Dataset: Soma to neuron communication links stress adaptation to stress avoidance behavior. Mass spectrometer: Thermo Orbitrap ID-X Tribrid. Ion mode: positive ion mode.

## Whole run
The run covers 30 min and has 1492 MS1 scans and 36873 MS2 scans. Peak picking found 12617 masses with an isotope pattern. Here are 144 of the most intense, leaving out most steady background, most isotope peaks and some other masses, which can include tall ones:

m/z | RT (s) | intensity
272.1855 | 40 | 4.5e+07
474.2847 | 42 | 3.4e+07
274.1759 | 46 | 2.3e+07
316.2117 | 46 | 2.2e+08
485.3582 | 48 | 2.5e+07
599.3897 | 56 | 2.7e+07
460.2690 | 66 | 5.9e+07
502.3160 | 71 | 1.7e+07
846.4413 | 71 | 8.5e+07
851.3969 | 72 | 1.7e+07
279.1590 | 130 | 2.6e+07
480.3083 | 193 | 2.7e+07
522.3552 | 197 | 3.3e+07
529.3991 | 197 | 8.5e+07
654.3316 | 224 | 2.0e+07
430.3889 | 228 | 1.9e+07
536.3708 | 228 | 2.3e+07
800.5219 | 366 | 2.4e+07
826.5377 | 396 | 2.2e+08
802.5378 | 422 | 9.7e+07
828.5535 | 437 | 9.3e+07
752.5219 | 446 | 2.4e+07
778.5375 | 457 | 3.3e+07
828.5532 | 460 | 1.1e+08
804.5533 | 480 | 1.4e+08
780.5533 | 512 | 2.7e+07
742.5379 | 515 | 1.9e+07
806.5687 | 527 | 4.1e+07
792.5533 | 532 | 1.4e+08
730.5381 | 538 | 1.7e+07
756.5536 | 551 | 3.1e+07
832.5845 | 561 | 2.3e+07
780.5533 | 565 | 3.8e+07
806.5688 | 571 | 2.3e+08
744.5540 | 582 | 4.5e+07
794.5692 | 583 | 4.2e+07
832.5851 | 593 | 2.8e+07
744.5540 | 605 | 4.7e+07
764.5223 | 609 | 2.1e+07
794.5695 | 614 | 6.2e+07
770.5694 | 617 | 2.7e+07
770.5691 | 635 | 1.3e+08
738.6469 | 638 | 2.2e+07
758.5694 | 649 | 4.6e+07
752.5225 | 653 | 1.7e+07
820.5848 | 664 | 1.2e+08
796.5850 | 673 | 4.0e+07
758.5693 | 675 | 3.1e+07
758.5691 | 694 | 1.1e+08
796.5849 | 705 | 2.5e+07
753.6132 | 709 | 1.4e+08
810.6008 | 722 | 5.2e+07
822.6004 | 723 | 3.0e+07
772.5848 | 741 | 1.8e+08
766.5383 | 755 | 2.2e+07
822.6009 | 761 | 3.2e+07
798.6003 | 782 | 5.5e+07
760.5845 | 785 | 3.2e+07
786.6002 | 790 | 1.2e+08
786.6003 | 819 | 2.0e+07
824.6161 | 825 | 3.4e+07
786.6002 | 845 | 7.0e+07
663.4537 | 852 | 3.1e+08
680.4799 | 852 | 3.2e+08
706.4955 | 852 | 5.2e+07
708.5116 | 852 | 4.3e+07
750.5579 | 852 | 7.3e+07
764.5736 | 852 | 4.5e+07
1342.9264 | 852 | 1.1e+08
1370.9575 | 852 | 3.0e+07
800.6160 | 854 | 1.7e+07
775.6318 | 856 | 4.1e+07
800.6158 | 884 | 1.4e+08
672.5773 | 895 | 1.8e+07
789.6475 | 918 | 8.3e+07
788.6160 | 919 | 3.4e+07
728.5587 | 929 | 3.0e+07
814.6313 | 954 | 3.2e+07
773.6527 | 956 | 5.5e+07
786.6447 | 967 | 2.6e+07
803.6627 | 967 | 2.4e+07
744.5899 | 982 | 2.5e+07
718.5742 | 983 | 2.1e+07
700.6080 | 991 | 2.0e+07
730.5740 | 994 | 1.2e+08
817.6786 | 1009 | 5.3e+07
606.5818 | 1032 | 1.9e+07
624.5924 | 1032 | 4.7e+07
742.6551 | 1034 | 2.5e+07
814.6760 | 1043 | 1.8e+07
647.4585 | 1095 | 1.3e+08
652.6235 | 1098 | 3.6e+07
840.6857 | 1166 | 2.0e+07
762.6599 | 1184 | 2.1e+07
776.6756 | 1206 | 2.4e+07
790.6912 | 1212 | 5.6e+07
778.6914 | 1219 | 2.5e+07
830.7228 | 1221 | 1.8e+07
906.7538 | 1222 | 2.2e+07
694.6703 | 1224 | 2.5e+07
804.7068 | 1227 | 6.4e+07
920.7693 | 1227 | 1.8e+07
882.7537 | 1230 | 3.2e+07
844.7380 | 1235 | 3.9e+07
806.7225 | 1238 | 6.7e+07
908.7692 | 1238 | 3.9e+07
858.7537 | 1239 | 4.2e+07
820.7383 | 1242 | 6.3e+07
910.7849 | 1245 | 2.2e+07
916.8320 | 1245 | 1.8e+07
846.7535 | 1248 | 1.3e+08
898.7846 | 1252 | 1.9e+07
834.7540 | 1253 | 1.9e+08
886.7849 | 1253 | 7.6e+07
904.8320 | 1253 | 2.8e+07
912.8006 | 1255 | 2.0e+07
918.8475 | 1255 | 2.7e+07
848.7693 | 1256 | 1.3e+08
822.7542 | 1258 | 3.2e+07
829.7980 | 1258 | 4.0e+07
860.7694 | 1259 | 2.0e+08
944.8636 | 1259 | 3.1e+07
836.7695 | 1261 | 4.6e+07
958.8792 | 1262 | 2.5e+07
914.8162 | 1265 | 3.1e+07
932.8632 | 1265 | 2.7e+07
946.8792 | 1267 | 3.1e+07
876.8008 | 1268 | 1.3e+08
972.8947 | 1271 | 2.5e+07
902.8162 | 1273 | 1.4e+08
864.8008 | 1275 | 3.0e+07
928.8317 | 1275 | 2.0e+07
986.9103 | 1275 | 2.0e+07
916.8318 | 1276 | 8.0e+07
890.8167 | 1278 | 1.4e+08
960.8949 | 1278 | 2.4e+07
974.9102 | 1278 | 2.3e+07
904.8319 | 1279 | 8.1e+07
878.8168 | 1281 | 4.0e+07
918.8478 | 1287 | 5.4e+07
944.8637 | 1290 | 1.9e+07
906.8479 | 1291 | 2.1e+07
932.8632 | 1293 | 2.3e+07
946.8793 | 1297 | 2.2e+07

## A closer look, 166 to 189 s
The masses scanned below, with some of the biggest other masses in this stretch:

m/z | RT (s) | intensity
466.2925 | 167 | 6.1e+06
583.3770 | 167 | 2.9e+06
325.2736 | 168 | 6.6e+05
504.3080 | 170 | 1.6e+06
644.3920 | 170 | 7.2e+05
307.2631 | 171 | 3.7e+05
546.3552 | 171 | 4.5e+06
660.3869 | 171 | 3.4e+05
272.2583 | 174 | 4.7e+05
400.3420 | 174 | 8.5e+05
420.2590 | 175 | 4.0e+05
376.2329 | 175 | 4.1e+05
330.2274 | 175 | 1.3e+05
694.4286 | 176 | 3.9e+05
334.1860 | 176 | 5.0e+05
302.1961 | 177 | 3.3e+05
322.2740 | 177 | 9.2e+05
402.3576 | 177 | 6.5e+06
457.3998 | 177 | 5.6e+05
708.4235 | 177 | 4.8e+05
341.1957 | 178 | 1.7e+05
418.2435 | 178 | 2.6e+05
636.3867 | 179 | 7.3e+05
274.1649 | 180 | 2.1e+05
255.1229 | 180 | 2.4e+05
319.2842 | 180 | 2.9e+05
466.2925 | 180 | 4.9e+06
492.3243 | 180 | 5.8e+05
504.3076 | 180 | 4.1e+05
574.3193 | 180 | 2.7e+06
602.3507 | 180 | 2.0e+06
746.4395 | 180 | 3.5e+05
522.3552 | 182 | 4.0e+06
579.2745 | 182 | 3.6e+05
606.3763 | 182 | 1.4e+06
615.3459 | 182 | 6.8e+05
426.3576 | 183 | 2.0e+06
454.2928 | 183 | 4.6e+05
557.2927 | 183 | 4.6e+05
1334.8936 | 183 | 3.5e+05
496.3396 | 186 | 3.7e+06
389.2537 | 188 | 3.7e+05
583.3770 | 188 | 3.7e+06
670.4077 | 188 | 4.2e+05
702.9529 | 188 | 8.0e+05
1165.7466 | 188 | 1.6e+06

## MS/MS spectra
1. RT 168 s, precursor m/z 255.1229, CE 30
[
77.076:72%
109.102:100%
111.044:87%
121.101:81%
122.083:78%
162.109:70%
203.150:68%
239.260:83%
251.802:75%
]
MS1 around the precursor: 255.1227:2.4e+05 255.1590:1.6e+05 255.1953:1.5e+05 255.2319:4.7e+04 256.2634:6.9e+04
Best ion formula, uncertain: C13H19O5+. A better scan would help confirm this. Some main peaks are unassigned, so the spectrum may be mixed. The spectrum may be mixed.

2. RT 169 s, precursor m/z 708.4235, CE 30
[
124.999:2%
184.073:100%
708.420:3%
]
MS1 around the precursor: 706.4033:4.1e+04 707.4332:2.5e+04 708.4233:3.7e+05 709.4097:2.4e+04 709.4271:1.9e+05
Tentative formulas, best first: C38H63NO9P+ 0.72. If right, neutral C38H62NO9P, [M+H]+. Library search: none.

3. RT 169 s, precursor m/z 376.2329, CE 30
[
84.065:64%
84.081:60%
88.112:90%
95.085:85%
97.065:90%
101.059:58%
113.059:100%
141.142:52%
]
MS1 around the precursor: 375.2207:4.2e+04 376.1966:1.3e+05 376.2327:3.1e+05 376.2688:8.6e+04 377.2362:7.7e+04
Best ion formula, uncertain: C18H34NO7+. Estimated probability 0.51.
Candidates for C18H30O7 [M+NH4]+, with the chance of each: COC(=O)C=C(C)C(O)C1OCC(CC=CC(C)C(C)O)C(O)C1O 0.20 | not listed 0.80
Annotated peaks: 84.081 = C5H10N+ | 88.112 = C5H14N+ | 95.085 = C7H11+ | 97.065 = C6H9O+ | 101.059 = C5H9O2+ | 113.059 = C6H9O2+

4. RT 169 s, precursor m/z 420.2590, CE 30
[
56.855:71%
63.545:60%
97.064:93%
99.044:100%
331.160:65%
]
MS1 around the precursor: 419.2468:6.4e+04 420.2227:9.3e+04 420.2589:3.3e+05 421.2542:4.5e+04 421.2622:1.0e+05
Best ion formula, uncertain: C20H38NO8+. A better scan would help confirm this.

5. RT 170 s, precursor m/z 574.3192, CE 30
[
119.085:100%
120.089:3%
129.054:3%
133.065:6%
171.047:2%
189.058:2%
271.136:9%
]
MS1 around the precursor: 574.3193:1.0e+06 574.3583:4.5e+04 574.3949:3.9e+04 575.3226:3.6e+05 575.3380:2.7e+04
Tentative formulas, best first: C32H48NO6S+ 0.84. Assuming C32H48NO6S+: fragment formulas: 271.136 C14H23O3S+, 133.065 C9H9O+, 119.085 C9H11+. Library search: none.

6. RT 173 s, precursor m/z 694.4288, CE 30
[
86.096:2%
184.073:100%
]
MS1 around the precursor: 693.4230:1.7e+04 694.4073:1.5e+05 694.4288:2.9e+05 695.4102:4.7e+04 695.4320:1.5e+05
Best ion formula, uncertain: C34H65NO11P+. This ion alone may not settle the call. Estimated probability 0.66.
Annotated peaks: 184.073 = C5H15NO4P+

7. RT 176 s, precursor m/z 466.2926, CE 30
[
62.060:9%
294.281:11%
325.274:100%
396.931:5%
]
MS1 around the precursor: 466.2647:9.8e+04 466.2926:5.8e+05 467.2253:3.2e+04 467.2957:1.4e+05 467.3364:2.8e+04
Ion formula C22H45NO7P+; adduct and structure open. Estimated probability 1.00. Likely class: Glycerophospholipids.
Annotated peaks: 62.060 = C2H8NO+ | 325.274 = C20H37O3+

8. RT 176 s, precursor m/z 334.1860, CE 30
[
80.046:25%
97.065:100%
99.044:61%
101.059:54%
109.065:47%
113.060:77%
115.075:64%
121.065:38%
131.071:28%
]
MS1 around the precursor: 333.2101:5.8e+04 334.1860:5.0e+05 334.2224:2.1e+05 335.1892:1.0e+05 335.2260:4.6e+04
Ion formula C15H28NO7+; adduct and structure open. Estimated probability 0.97.
Annotated peaks: 97.065 = C6H9O+ | 99.044 = C5H7O2+ | 101.059 = C5H9O2+ | 109.065 = C7H9O+ | 113.060 = C6H9O2+ | 115.075 = C6H11O2+ | 121.065 = C8H9O+

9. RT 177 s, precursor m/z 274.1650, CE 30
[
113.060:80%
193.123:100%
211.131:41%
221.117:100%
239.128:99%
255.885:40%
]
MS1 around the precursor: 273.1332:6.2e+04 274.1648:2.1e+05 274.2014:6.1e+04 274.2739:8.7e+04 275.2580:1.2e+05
Ion C13H24NO5+, likely [M+NH4]+ of C13H20O5; structure open. Estimated probability 0.98.
Annotated peaks: 113.060 = C6H9O2+ | 193.123 = C12H17O2+ | 221.117 = C13H17O3+ (2 H2O + NH3 lost) | 239.128 = C13H19O4+ (H2O + NH3 lost)

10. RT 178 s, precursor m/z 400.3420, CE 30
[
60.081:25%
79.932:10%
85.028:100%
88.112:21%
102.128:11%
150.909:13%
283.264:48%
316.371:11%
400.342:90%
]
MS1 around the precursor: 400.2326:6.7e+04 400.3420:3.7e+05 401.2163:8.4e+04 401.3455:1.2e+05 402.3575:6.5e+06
Ion formula C23H46NO4+; adduct and structure open. Estimated probability 0.99.
Annotated peaks: 60.081 = C3H10N+ | 85.028 = C4H5O2+ | 88.112 = C5H14N+ | 102.128 = C6H16N+ | 400.342 = C23H46NO4+ (precursor)

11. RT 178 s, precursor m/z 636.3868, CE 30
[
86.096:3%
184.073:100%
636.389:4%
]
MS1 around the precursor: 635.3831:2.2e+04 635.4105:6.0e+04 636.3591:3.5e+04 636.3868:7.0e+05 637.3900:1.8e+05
Ion formula C31H59NO10P+; adduct and structure open. Estimated probability 0.95. Likely class: Glycerophospholipids.
Annotated peaks: 184.073 = C5H15NO4P+ | 636.389 = C31H59NO10P+ (precursor)

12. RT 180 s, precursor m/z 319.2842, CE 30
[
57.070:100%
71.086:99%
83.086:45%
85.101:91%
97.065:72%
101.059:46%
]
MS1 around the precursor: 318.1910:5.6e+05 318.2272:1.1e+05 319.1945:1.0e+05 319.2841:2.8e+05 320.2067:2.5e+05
Ion C18H39O4+, likely [M+H]+ of C18H38O4; structure open. Estimated probability 0.96.
Annotated peaks: 57.070 = C4H9+ | 71.086 = C5H11+ | 83.086 = C6H11+ | 85.101 = C6H13+ | 97.065 = C6H9O+ | 101.059 = C5H9O2+

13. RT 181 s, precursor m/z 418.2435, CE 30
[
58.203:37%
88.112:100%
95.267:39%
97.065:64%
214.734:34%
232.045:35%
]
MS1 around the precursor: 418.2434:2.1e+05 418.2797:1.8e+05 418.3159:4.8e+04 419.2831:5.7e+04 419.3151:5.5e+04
Best ion formula, uncertain: C20H36NO8+. Estimated probability 0.51. The spectrum may be mixed.
Annotated peaks: 88.112 = C5H14N+ | 97.065 = C6H9O+ | 232.045 = C8H10NO7+

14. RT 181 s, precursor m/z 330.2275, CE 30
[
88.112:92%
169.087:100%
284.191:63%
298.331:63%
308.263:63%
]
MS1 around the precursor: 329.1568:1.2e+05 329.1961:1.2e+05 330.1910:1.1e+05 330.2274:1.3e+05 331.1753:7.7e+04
Best ion formula, uncertain: C17H32NO5+. The spectrum may be mixed.

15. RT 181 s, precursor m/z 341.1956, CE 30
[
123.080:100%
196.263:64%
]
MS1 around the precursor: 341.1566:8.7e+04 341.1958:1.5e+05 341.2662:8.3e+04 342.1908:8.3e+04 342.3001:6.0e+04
Best ion formula, uncertain: C18H29O6+. A better scan would help confirm this. Estimated probability 0.82. The spectrum may be mixed.
Annotated peaks: 123.080 = C8H11O+

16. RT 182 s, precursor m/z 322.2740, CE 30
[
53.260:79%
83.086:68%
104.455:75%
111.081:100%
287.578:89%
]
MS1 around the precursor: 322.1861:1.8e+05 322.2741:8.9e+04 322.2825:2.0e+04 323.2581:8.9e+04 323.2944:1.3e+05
Ion formula C20H36NO2+; adduct and structure open. A better scan would help confirm this. Some main peaks are unassigned, so the spectrum may be mixed. The spectrum may be mixed.

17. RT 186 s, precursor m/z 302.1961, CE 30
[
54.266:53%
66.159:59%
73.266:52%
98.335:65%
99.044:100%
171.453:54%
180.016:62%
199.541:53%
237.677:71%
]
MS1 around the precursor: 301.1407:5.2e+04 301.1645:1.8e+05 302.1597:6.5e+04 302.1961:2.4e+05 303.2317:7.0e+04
Ion formula C15H28NO5+; adduct and structure open. A better scan would help confirm this. Some main peaks are unassigned, so the spectrum may be mixed.

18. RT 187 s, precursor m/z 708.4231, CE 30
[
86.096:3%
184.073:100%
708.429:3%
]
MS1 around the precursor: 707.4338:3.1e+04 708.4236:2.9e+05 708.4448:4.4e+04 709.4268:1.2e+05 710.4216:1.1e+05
Tentatively the lipid PS O-32:7 (C38H62NO9P, [M+H]+). Estimated probability 0.63.
Annotated peaks: 184.073 = C5H15NO4P+ | 708.429 = C38H63NO9P+ (precursor)

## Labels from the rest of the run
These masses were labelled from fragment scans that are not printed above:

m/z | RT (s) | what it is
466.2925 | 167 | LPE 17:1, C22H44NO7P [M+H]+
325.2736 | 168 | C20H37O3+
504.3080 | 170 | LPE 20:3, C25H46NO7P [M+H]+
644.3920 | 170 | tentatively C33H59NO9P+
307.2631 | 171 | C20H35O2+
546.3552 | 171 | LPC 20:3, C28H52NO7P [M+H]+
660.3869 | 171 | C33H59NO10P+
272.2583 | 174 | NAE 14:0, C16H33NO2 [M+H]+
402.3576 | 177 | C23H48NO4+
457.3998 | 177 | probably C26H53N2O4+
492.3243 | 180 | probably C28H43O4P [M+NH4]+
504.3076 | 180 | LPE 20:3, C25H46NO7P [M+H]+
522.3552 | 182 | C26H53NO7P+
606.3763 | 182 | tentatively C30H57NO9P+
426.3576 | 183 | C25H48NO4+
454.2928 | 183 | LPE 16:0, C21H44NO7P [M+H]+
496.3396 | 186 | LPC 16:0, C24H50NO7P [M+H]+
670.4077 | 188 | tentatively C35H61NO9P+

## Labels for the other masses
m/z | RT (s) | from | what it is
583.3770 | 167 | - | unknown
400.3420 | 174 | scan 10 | C23H46NO4+
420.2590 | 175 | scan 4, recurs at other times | tentatively C20H38NO8+ (perhaps background, or a peak's tail)
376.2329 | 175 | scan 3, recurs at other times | tentatively C18H34NO7+ (perhaps background, or a peak's tail)
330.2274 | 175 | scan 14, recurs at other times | tentatively C17H32NO5+ (the spectrum may be mixed) (perhaps background, or a peak's tail)
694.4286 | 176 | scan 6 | tentatively C34H65NO11P+
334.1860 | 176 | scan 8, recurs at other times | C15H28NO7+ (perhaps background, or a peak's tail)
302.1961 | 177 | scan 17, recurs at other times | probably C15H28NO5+ (the spectrum may be mixed) (perhaps background, or a peak's tail)
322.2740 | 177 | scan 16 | probably C20H36NO2+ (the spectrum may be mixed)
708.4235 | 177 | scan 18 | tentatively PS O-32:7, C38H62NO9P [M+H]+
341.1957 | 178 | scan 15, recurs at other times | tentatively C18H29O6+ (the spectrum may be mixed) (perhaps background, or a peak's tail)
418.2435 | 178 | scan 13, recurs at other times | tentatively C20H36NO8+ (the spectrum may be mixed) (perhaps background, or a peak's tail)
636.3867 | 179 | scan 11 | C31H59NO10P+
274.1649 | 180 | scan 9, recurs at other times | probably C13H20O5 [M+NH4]+ (perhaps background, or a peak's tail)
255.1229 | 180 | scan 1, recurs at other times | tentatively C13H19O5+ (the spectrum may be mixed) (perhaps background, or a peak's tail)
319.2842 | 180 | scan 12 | probably C18H38O4 [M+H]+
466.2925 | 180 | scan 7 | C22H45NO7P+
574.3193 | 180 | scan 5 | unknown
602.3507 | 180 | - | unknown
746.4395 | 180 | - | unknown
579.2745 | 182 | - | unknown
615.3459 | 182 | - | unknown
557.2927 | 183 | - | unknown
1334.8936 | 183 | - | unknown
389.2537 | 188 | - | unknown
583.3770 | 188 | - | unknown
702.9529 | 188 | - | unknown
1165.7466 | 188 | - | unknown